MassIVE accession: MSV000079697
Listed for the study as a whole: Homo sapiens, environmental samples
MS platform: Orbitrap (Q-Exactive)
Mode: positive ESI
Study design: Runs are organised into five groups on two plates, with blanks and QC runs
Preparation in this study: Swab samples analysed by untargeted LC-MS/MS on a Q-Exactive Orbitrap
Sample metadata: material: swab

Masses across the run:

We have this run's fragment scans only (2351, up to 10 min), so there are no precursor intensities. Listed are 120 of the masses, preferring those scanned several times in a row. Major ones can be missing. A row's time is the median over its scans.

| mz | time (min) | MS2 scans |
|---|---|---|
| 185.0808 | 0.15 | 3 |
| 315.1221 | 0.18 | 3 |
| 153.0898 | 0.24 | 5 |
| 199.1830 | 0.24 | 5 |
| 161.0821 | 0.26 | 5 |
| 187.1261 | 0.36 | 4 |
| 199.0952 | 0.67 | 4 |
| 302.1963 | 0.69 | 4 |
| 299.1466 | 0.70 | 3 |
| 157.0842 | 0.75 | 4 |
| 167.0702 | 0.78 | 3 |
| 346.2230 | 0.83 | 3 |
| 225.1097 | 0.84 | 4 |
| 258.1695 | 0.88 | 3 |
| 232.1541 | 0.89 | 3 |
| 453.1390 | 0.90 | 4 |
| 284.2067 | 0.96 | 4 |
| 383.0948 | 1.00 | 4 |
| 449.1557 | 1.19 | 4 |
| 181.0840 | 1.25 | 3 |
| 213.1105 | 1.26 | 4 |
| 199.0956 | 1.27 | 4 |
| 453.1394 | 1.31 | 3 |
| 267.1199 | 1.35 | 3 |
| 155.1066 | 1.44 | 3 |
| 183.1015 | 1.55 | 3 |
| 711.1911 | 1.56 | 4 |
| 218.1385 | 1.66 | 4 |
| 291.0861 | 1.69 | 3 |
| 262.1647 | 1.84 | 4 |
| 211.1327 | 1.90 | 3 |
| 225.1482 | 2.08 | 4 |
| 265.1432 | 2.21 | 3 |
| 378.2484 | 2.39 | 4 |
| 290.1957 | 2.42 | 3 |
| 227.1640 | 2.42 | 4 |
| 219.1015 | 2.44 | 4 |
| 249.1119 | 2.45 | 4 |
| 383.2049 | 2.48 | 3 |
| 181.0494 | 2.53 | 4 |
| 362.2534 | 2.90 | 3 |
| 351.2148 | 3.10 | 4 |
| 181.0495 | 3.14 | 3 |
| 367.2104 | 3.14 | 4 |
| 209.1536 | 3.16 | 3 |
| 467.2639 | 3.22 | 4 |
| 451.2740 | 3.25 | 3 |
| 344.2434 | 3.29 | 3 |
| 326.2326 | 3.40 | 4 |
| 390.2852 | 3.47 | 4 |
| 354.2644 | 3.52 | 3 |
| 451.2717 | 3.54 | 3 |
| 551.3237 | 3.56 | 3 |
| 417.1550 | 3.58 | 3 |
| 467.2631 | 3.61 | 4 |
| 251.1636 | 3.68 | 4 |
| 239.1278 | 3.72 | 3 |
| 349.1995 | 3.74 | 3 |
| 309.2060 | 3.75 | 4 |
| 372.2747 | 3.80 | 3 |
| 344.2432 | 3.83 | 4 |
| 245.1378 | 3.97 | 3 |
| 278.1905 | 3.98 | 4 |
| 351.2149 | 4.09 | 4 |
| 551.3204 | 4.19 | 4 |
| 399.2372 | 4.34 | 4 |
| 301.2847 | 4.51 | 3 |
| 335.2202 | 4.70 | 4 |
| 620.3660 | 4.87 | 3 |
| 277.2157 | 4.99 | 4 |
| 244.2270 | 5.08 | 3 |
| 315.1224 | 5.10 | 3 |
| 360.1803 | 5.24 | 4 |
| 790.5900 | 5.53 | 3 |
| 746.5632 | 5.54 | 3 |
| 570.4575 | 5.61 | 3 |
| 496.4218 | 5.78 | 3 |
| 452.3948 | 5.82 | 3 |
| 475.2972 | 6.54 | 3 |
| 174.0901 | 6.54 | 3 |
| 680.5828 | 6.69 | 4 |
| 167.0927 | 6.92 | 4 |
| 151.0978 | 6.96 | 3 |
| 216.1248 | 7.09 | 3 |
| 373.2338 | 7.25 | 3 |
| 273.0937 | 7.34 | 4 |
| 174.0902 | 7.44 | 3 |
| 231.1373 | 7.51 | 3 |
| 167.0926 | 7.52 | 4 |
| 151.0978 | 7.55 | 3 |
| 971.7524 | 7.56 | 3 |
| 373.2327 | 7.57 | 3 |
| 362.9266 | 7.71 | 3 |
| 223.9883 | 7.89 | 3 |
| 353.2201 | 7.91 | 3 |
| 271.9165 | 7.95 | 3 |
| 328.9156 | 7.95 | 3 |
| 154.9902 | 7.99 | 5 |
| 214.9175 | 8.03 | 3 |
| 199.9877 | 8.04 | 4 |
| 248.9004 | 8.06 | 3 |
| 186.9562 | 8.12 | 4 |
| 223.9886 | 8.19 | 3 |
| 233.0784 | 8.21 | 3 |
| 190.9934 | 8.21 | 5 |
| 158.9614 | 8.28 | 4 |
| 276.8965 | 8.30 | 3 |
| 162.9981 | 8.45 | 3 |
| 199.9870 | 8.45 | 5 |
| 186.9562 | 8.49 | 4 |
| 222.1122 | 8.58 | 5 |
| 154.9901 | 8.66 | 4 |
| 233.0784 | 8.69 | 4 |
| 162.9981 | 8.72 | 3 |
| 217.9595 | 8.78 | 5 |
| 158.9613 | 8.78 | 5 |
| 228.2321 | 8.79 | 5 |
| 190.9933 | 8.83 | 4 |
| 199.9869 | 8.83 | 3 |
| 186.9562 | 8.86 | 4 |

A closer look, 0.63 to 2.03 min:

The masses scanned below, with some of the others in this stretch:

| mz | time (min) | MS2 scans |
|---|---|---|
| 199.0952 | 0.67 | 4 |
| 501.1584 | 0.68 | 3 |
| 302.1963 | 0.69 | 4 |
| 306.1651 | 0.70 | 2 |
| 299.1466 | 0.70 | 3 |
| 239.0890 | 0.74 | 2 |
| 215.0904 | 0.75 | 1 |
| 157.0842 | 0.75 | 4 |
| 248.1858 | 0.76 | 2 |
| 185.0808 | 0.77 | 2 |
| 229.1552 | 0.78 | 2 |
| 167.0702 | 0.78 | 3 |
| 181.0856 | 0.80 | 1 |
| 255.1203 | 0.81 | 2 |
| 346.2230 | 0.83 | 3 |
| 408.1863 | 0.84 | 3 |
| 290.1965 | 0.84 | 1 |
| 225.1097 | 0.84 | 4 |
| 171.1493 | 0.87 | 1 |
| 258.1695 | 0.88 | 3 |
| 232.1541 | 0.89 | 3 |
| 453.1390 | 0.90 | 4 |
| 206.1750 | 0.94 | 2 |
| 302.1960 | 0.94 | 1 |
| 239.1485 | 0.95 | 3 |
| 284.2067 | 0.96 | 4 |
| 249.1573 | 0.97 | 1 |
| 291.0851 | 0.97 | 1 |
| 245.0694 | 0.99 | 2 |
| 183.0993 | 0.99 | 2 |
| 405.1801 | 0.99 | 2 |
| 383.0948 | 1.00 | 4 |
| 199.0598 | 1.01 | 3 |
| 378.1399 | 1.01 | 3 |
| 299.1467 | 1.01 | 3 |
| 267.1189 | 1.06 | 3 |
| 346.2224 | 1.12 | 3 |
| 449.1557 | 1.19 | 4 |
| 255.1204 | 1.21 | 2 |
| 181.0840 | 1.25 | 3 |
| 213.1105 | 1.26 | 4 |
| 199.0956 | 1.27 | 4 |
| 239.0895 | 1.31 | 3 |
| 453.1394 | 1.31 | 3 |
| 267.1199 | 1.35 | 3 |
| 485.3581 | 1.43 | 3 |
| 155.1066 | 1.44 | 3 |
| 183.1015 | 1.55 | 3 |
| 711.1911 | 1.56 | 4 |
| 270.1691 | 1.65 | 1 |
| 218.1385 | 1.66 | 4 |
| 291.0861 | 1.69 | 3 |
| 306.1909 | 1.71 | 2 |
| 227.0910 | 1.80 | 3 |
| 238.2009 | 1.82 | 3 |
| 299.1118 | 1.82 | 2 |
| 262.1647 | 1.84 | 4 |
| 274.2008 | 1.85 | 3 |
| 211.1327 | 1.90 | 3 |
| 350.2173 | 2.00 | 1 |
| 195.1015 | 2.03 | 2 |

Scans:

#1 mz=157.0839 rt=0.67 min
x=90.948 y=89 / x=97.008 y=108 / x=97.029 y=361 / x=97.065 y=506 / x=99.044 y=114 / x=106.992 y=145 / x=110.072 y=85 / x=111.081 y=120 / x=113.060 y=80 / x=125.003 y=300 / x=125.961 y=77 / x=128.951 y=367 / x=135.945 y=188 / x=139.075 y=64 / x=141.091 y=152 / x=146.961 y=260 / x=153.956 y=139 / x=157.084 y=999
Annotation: Ion formula probably C6H14NaO3+. This spectrum alone may not be enough to confirm it. Some main peaks are unassigned, so the spectrum may be mixed.

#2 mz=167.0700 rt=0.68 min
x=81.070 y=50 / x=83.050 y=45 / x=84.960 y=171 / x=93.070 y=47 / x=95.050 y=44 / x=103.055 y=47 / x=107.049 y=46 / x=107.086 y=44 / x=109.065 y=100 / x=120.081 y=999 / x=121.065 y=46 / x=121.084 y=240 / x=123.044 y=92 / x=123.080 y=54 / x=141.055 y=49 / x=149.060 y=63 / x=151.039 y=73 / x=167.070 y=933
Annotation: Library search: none. No formula scored well. By mass alone: 123.044 C7H7O2+, 109.065 C7H9O+.

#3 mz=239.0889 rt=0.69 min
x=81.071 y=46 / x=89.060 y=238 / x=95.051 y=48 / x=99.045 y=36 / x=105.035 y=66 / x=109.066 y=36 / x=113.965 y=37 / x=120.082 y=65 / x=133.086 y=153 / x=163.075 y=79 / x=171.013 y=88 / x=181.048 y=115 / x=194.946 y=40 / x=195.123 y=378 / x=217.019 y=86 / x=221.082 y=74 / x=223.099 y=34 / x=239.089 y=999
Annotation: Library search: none. No formula scored well. By mass alone: 133.086 C6H13O3+, 89.060 C4H9O2+. Possible markers: 133.086 (polyethylene glycol unit), 89.060 (polyethylene glycol unit).

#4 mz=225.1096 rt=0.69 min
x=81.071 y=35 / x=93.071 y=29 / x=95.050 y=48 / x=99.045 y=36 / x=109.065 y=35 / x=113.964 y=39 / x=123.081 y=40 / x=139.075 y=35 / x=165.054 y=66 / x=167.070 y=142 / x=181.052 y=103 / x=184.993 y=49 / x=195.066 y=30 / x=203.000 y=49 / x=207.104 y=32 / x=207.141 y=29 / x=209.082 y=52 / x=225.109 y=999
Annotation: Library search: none. No formula scored well.

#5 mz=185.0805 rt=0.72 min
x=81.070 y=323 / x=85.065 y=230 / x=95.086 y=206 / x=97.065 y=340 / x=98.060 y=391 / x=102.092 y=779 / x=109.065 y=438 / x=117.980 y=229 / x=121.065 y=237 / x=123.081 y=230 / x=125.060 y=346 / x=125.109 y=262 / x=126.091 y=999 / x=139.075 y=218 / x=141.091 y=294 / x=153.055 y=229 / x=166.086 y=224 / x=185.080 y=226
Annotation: Likely formula C9H12O4 ([M+H]+, ion C9H13O4+). Estimated probability 0.78.
Candidates for C9H12O4 [M+H]+, with the chance of each: 15% Vanylglycol, COc1cc(C(O)CO)ccc1O | 85% something else
Peaks: 81.070 C6H9+ (C3H4O4 lost) | 85.065 C5H9O+ (C4H4O3 lost) | 95.086 C7H11+ (C2H2O4 lost) | 97.065 C6H9O+ (C3H4O3 lost) | 109.065 C7H9O+ (C2H4O3 lost) | 121.065 C8H9O+ (CH2O2 + H2O lost) | 125.060 C7H9O2+ (C2H4O2 lost) | 139.075 C8H11O2+ (CH2O2 lost) | 141.091 C8H13O2+ (CO2 lost) | 153.055 C8H9O3+ (CH4O lost) | 185.080 precursor

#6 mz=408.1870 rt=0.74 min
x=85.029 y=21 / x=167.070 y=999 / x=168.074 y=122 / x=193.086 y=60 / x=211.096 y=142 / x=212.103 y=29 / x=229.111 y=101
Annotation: Tentatively COc1cc(CC(O)CO)cc(OC)c1OC1OC(CO)C(O)C(O)C1O or a related isomer (C17H26O10, [M+NH4]+). Estimated probability 0.53.
Peaks: 167.070 C9H11O3+ | 193.086 C11H13O3+ | 211.096 C11H15O4+ (C6H15NO6 lost) | 229.111 C14H15NO2+•

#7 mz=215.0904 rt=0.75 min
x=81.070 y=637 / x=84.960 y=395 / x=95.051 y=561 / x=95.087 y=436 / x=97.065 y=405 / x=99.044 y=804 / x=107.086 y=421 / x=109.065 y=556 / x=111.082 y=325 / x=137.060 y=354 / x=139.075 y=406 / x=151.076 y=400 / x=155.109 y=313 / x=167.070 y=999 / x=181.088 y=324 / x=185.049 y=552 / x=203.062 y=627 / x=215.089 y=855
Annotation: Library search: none. No formula scored well. Losses from the precursor: CH2O2 + H2O to 151.076. By mass alone: 151.076 C9H11O2+, 137.060 C8H9O2+, 109.065 C7H9O+, 107.086 C8H11+, 99.044 C5H7O2+, 97.065 C6H9O+, 81.070 C6H9+.

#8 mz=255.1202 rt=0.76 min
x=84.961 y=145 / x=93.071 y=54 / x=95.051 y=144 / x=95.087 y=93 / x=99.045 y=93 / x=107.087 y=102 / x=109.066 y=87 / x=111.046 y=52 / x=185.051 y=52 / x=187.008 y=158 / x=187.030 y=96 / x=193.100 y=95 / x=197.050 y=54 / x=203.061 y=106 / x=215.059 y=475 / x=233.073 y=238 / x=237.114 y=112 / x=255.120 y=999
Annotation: Ion formula probably C11H20NaO5+. This ion alone may not settle the call.

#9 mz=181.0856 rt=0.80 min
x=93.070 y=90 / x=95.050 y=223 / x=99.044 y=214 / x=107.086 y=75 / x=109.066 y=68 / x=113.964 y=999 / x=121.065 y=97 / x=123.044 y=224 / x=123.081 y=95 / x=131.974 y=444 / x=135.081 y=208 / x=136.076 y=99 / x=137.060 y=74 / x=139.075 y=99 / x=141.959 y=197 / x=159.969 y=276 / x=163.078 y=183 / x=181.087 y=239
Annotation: Ion formula probably C10H13O3+. Some main peaks are unassigned, so the spectrum may be mixed.

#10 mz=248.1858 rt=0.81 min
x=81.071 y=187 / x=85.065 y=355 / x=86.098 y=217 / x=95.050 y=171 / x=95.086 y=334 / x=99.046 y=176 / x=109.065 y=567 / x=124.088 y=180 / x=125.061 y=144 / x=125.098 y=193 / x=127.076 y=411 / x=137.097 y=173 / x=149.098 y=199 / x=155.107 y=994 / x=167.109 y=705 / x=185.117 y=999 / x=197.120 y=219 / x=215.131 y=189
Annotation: Likely formula C12H22O4 ([M+NH4]+, ion C12H26NO4+). Estimated probability 0.79.
Peaks: 81.071 C6H9+ | 85.065 C5H9O+ (C7H17NO3 lost) | 95.086 C7H11+ | 109.065 C7H9O+ | 127.076 C7H11O2+ | 155.107 C9H15O2+ | 185.117 C10H17O3+

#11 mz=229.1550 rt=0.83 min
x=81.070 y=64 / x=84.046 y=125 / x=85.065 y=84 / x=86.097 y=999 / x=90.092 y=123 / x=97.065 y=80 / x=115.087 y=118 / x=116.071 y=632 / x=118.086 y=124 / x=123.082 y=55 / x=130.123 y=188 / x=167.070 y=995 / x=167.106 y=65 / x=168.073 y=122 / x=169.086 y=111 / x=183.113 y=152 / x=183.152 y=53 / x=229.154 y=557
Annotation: Likely formula C11H20N2O3 ([M+H]+, ion C11H21N2O3+). Estimated probability 0.88. Class: Carboxylic acids and derivatives.
Peaks: 81.070 C6H9+ (C5H12N2O3 lost) | 85.065 C5H9O+ (C6H12N2O2 lost) | 86.097 C5H12N+ (C6H9NO3 lost) | 90.092 C4H12NO+ (C7H9NO2 lost) | 97.065 C6H9O+ (C5H12N2O2 lost) | 115.087 C5H11N2O+ (C6H10O2 lost) | 116.071 C5H10NO2+ (C6H11NO lost) | 118.086 C5H12NO2+ (C6H9NO lost) | 130.123 C7H16NO+ (C4H5NO2 lost) | 167.106 C10H15O2+ (CH6N2O lost) | 169.086 C9H13O3+ (C2H8N2 lost) | 183.113 C9H15N2O2+ (C2H6O lost) | 229.154 precursor

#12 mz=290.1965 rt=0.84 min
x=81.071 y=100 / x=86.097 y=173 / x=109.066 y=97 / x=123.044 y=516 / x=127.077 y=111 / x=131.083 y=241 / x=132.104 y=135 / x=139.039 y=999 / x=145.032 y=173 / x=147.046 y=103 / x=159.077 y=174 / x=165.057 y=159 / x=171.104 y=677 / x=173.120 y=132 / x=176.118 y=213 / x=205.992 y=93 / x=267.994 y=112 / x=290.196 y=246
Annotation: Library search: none. No formula scored well. By mass alone: 86.097 C5H12N+. Possible markers: 86.097 (leucine or isoleucine immonium).

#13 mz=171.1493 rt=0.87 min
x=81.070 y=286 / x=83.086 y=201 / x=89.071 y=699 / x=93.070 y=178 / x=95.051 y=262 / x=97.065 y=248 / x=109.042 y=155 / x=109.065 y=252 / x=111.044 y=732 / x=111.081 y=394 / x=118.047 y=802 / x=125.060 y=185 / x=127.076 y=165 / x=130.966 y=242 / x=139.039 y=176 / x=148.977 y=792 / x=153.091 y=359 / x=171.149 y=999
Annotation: Ion formula probably C9H19N2O+. This scan alone may not settle the call. Some main peaks are unassigned, so the spectrum may be mixed.

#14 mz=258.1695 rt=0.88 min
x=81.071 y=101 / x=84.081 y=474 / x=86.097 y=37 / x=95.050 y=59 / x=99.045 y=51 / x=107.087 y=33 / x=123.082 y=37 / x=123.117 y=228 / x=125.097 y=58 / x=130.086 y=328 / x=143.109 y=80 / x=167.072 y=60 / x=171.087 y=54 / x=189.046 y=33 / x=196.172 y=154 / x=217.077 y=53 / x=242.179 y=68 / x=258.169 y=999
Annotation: Ion formula probably C13H24NO4+. This scan alone may not settle the call. Estimated probability 0.73.
Peaks: 84.081 C5H10N+ (C8H14O4 lost) | 86.097 C5H12N+ (C8H12O4 lost) | 99.045 C5H7O2+ (C8H17NO2 lost) | 107.087 C8H11+ (C5H13NO4 lost) | 123.117 C9H15+ (C4H9NO4 lost) | 130.086 C6H12NO2+ (C7H12O2 lost) | 258.169 precursor

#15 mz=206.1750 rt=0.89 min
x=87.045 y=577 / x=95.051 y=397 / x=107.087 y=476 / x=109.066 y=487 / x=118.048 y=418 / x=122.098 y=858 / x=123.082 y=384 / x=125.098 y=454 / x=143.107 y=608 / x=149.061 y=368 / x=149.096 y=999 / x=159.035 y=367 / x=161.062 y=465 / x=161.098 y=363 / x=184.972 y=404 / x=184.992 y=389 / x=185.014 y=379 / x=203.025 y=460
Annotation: Likely formula C10H20O3 ([M+NH4]+, ion C10H24NO3+). Some main peaks are unassigned, so the spectrum may be mixed.

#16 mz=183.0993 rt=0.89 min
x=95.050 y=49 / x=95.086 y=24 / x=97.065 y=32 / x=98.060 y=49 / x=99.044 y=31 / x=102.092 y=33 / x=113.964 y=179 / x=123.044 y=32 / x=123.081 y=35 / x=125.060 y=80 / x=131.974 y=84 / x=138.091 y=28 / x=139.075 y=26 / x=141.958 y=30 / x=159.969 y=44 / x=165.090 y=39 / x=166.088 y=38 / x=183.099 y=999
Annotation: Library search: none. No formula scored well. Losses from the precursor: H2O to 165.090. By mass alone: 138.091 C8H12NO+, 125.060 C7H9O2+, 123.044 C7H7O2+, 102.092 C5H12NO+.

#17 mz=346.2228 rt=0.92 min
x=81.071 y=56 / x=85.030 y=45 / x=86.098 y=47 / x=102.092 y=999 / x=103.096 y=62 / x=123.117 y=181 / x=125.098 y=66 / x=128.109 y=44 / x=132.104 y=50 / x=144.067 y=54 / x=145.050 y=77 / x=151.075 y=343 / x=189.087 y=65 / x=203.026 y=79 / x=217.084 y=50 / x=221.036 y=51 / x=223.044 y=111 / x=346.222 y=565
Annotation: Likely formula C17H31NO6 ([M+H]+, ion C17H32NO6+). This scan alone may not settle the call. Estimated probability 0.91.
Candidates for C17H31NO6 [M+H]+, with the chance of each: 15% CC1(C)CC(O)CC(C)(C)N1CCOC(=O)CCC(=O)OCCO (in silico) | 4% COC(=O)CC(OCCN1C(C)(C)CC(O)CC1(C)C)C(=O)OC | 81% something else
Peaks: 81.071 C6H9+ | 102.092 C5H12NO+ | 123.117 C9H15+ | 145.050 C6H9O4+ | 151.075 C9H11O2+ | 346.222 precursor

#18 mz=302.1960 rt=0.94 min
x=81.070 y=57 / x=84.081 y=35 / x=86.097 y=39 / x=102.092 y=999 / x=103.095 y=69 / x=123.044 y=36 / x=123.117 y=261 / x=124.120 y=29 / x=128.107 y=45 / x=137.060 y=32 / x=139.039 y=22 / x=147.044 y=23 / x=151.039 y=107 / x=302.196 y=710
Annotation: Likely CC1(C)CC(OC(=O)CCC(=O)O)CC(C)(C)N1CCO (C15H27NO5, [M+H]+). Estimated probability 0.71.
Candidates for C15H27NO5 [M+H]+, with the chance of each: 71% CC1(C)CC(OC(=O)CCC(=O)O)CC(C)(C)N1CCO | 29% something else
Peaks: 81.070 C6H9+ | 102.092 C5H12NO+ | 123.117 C9H15+ (C6H13NO5 lost) | 128.107 C7H14NO+ (C8H14O4 lost) | 151.039 C8H7O3+ | 302.196 precursor

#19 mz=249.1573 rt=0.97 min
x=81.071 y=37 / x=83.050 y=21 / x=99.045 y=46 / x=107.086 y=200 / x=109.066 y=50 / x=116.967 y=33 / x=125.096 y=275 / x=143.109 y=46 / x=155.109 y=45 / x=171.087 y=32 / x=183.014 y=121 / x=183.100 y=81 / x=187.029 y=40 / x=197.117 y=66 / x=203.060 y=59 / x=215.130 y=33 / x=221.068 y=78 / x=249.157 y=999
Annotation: Composition C12H22N2NaO2+; not identified further. This scan alone may not settle the call.

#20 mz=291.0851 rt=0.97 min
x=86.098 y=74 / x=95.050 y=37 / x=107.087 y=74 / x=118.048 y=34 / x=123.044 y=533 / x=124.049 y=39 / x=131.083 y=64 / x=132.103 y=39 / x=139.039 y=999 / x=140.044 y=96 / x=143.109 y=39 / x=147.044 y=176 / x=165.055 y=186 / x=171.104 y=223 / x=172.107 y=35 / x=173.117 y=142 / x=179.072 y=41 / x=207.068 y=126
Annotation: Tentatively epicatechin, Oc1cc(O)c2c(c1)OC(c1ccc(O)c(O)c1)C(O)C2 (C15H14O6, [M+H]+). This scan alone may not settle the call. Estimated probability 0.55.
Candidates for C15H14O6 [M+H]+, with the chance of each: 55% epicatechin, Oc1cc(O)c2c(c1)OC(c1ccc(O)c(O)c1)C(O)C2 | 3% Oc1cc(O)c(CC2OC2c2ccc(O)c(O)c2)c(O)c1 | 3% 2-(2,3-dihydroxyphenyl)-3,4-dihydro-2H-chromene-3,5,7-triol, Oc1cc(O)c2c(c1)OC(c1cccc(O)c1O)C(O)C2 | 39% something else
Peaks: 123.044 C7H7O2+ (C8H8O4 lost) | 139.039 C7H7O3+ (C8H8O3 lost) | 147.044 C9H7O2+ (C6H8O4 lost) | 165.055 C9H9O3+ (C6H6O3 lost)

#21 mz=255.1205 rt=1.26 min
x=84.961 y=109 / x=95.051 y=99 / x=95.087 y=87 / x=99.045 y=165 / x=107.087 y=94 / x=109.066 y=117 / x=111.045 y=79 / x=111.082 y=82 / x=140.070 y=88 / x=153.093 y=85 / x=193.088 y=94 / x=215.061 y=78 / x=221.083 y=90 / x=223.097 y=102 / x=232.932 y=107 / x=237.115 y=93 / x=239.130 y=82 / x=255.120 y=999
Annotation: Ion formula probably C11H20NaO5+. This spectrum alone may not be enough to confirm it.

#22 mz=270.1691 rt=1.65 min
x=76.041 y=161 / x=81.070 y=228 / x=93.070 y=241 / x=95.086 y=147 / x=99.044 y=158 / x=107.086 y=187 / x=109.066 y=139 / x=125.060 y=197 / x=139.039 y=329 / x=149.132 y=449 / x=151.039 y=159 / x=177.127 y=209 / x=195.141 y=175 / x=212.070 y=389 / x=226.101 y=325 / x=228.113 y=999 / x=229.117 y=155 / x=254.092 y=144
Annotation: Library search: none. No formula scored well. By mass alone: 149.132 C11H17+, 139.039 C7H7O3+, 125.060 C7H9O2+, 107.086 C8H11+, 99.044 C5H7O2+, 95.086 C7H11+, 93.070 C7H9+, 81.070 C6H9+.

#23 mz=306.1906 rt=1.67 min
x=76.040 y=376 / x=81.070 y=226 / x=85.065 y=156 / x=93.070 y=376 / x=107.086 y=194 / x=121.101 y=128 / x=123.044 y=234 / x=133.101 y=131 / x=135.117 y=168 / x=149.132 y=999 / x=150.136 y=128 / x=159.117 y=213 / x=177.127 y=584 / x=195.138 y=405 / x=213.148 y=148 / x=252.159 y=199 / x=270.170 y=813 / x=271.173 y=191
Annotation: Likely formula C14H27NO6 ([M+H]+, ion C14H28NO6+). Estimated probability 0.95. Class: Carboxylic acids and derivatives.
Peaks: 76.040 C2H6NO2+ | 81.070 C6H9+ | 85.065 C5H9O+ | 93.070 C7H9+ | 107.086 C8H11+ | 123.044 C7H7O2+ | 133.101 C10H13+ | 135.117 C10H15+ | 149.132 C11H17+ | 159.117 C12H15+ | 177.127 C12H17O+ | 195.138 C12H19O2+ | 213.148 C12H21O3+ (C2H7NO3 lost) | 252.159 C14H22NO3+ (3 H2O lost) | 270.170 C14H24NO4+ (2 H2O lost)

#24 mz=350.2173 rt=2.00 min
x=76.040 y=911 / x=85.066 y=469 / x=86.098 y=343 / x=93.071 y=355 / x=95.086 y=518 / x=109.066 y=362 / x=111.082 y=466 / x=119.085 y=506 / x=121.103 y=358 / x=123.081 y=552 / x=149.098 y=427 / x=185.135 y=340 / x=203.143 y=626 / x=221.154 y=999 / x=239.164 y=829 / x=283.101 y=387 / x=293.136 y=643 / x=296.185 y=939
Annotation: Ion formula probably C16H32NO7+. This spectrum alone may not be enough to confirm it.

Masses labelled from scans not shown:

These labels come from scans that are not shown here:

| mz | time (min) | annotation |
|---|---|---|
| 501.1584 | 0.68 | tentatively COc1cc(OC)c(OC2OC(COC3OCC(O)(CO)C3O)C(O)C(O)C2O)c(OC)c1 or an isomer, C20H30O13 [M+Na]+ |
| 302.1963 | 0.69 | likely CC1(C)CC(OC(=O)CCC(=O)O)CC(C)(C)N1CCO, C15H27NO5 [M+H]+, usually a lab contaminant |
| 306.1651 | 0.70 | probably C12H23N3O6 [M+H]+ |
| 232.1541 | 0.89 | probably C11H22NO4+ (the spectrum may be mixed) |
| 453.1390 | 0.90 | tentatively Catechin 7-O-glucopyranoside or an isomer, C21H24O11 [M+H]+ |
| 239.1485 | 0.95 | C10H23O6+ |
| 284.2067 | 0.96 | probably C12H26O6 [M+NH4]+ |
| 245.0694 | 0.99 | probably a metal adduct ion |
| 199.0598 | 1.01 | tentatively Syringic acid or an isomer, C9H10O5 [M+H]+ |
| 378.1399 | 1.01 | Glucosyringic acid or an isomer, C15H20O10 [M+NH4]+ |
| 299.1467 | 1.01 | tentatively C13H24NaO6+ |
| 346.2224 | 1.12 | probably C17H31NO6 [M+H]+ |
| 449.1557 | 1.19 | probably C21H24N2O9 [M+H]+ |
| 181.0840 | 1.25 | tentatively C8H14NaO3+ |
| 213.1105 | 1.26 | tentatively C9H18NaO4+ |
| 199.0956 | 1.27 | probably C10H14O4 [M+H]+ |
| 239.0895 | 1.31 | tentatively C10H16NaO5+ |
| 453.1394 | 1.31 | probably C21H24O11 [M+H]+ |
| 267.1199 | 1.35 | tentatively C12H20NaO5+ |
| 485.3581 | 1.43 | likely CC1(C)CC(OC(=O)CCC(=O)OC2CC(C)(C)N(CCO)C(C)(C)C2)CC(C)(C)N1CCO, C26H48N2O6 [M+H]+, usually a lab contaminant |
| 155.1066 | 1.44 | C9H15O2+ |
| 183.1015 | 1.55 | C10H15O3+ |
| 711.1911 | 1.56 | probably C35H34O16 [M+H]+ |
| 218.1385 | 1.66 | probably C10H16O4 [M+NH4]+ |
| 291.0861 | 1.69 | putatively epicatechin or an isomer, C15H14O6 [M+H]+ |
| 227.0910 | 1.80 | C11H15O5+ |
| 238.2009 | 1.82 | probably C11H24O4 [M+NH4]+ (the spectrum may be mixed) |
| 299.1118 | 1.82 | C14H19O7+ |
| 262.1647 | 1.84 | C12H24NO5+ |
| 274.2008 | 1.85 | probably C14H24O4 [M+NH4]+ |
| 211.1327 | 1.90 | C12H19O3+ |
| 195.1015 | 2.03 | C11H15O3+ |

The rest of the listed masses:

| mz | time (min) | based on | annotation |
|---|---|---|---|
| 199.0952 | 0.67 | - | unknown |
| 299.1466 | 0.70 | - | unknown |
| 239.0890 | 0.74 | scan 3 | unknown |
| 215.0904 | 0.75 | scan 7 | unknown |
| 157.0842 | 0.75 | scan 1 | tentatively C6H14NaO3+ (the spectrum may be mixed) |
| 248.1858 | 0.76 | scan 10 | probably C12H22O4 [M+NH4]+ |
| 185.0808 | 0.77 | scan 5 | probably C9H12O4 [M+H]+ |
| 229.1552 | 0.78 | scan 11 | probably C11H20N2O3 [M+H]+ |
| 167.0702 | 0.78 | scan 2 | unknown |
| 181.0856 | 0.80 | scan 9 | tentatively C10H13O3+ (the spectrum may be mixed) |
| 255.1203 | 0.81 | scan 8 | tentatively C11H20NaO5+ |
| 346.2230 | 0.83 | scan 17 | probably C17H31NO6 [M+H]+ |
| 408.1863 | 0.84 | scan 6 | tentatively COc1cc(CC(O)CO)cc(OC)c1OC1OC(CO)C(O)C(O)C1O or an isomer, C17H26O10 [M+NH4]+ |
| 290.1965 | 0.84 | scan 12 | unknown |
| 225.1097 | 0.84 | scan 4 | unknown |
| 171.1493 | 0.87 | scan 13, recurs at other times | tentatively C9H19N2O+ (the spectrum may be mixed) (perhaps background, or a peak's tail) |
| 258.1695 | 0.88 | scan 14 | tentatively C13H24NO4+ |
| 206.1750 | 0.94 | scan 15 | probably C10H20O3 [M+NH4]+ (the spectrum may be mixed) |
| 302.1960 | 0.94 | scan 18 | likely CC1(C)CC(OC(=O)CCC(=O)O)CC(C)(C)N1CCO, C15H27NO5 [M+H]+, usually a lab contaminant |
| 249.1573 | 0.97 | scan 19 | probably C12H22N2NaO2+ |
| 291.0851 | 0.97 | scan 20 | tentatively epicatechin, C15H14O6 [M+H]+ |
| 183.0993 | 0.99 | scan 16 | unknown |
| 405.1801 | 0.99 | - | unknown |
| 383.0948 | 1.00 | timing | probably [M+Na]+ of the molecule that gives 378.1399 (Glucosyringic acid or an isomer) |
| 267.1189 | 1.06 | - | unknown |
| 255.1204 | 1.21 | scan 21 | tentatively C11H20NaO5+ |
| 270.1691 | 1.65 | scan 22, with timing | probably [M+H-2H2O]+ of the molecule that gives 306.1909 (C14H27NO6) |
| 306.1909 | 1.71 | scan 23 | probably C14H27NO6 [M+H]+ |
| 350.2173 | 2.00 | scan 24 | tentatively C16H32NO7+ |

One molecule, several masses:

- At 1.01 min, 2 masses probably come from one molecule, Glucosyringic acid or an isomer (C15H20O10): 378.1399 [M+NH4]+ and 383.0948 [M+Na]+.
- At 1.71 min, 2 masses probably come from one molecule, C14H27NO6: 306.1909 [M+H]+ and 270.1691 [M+H-2H2O]+.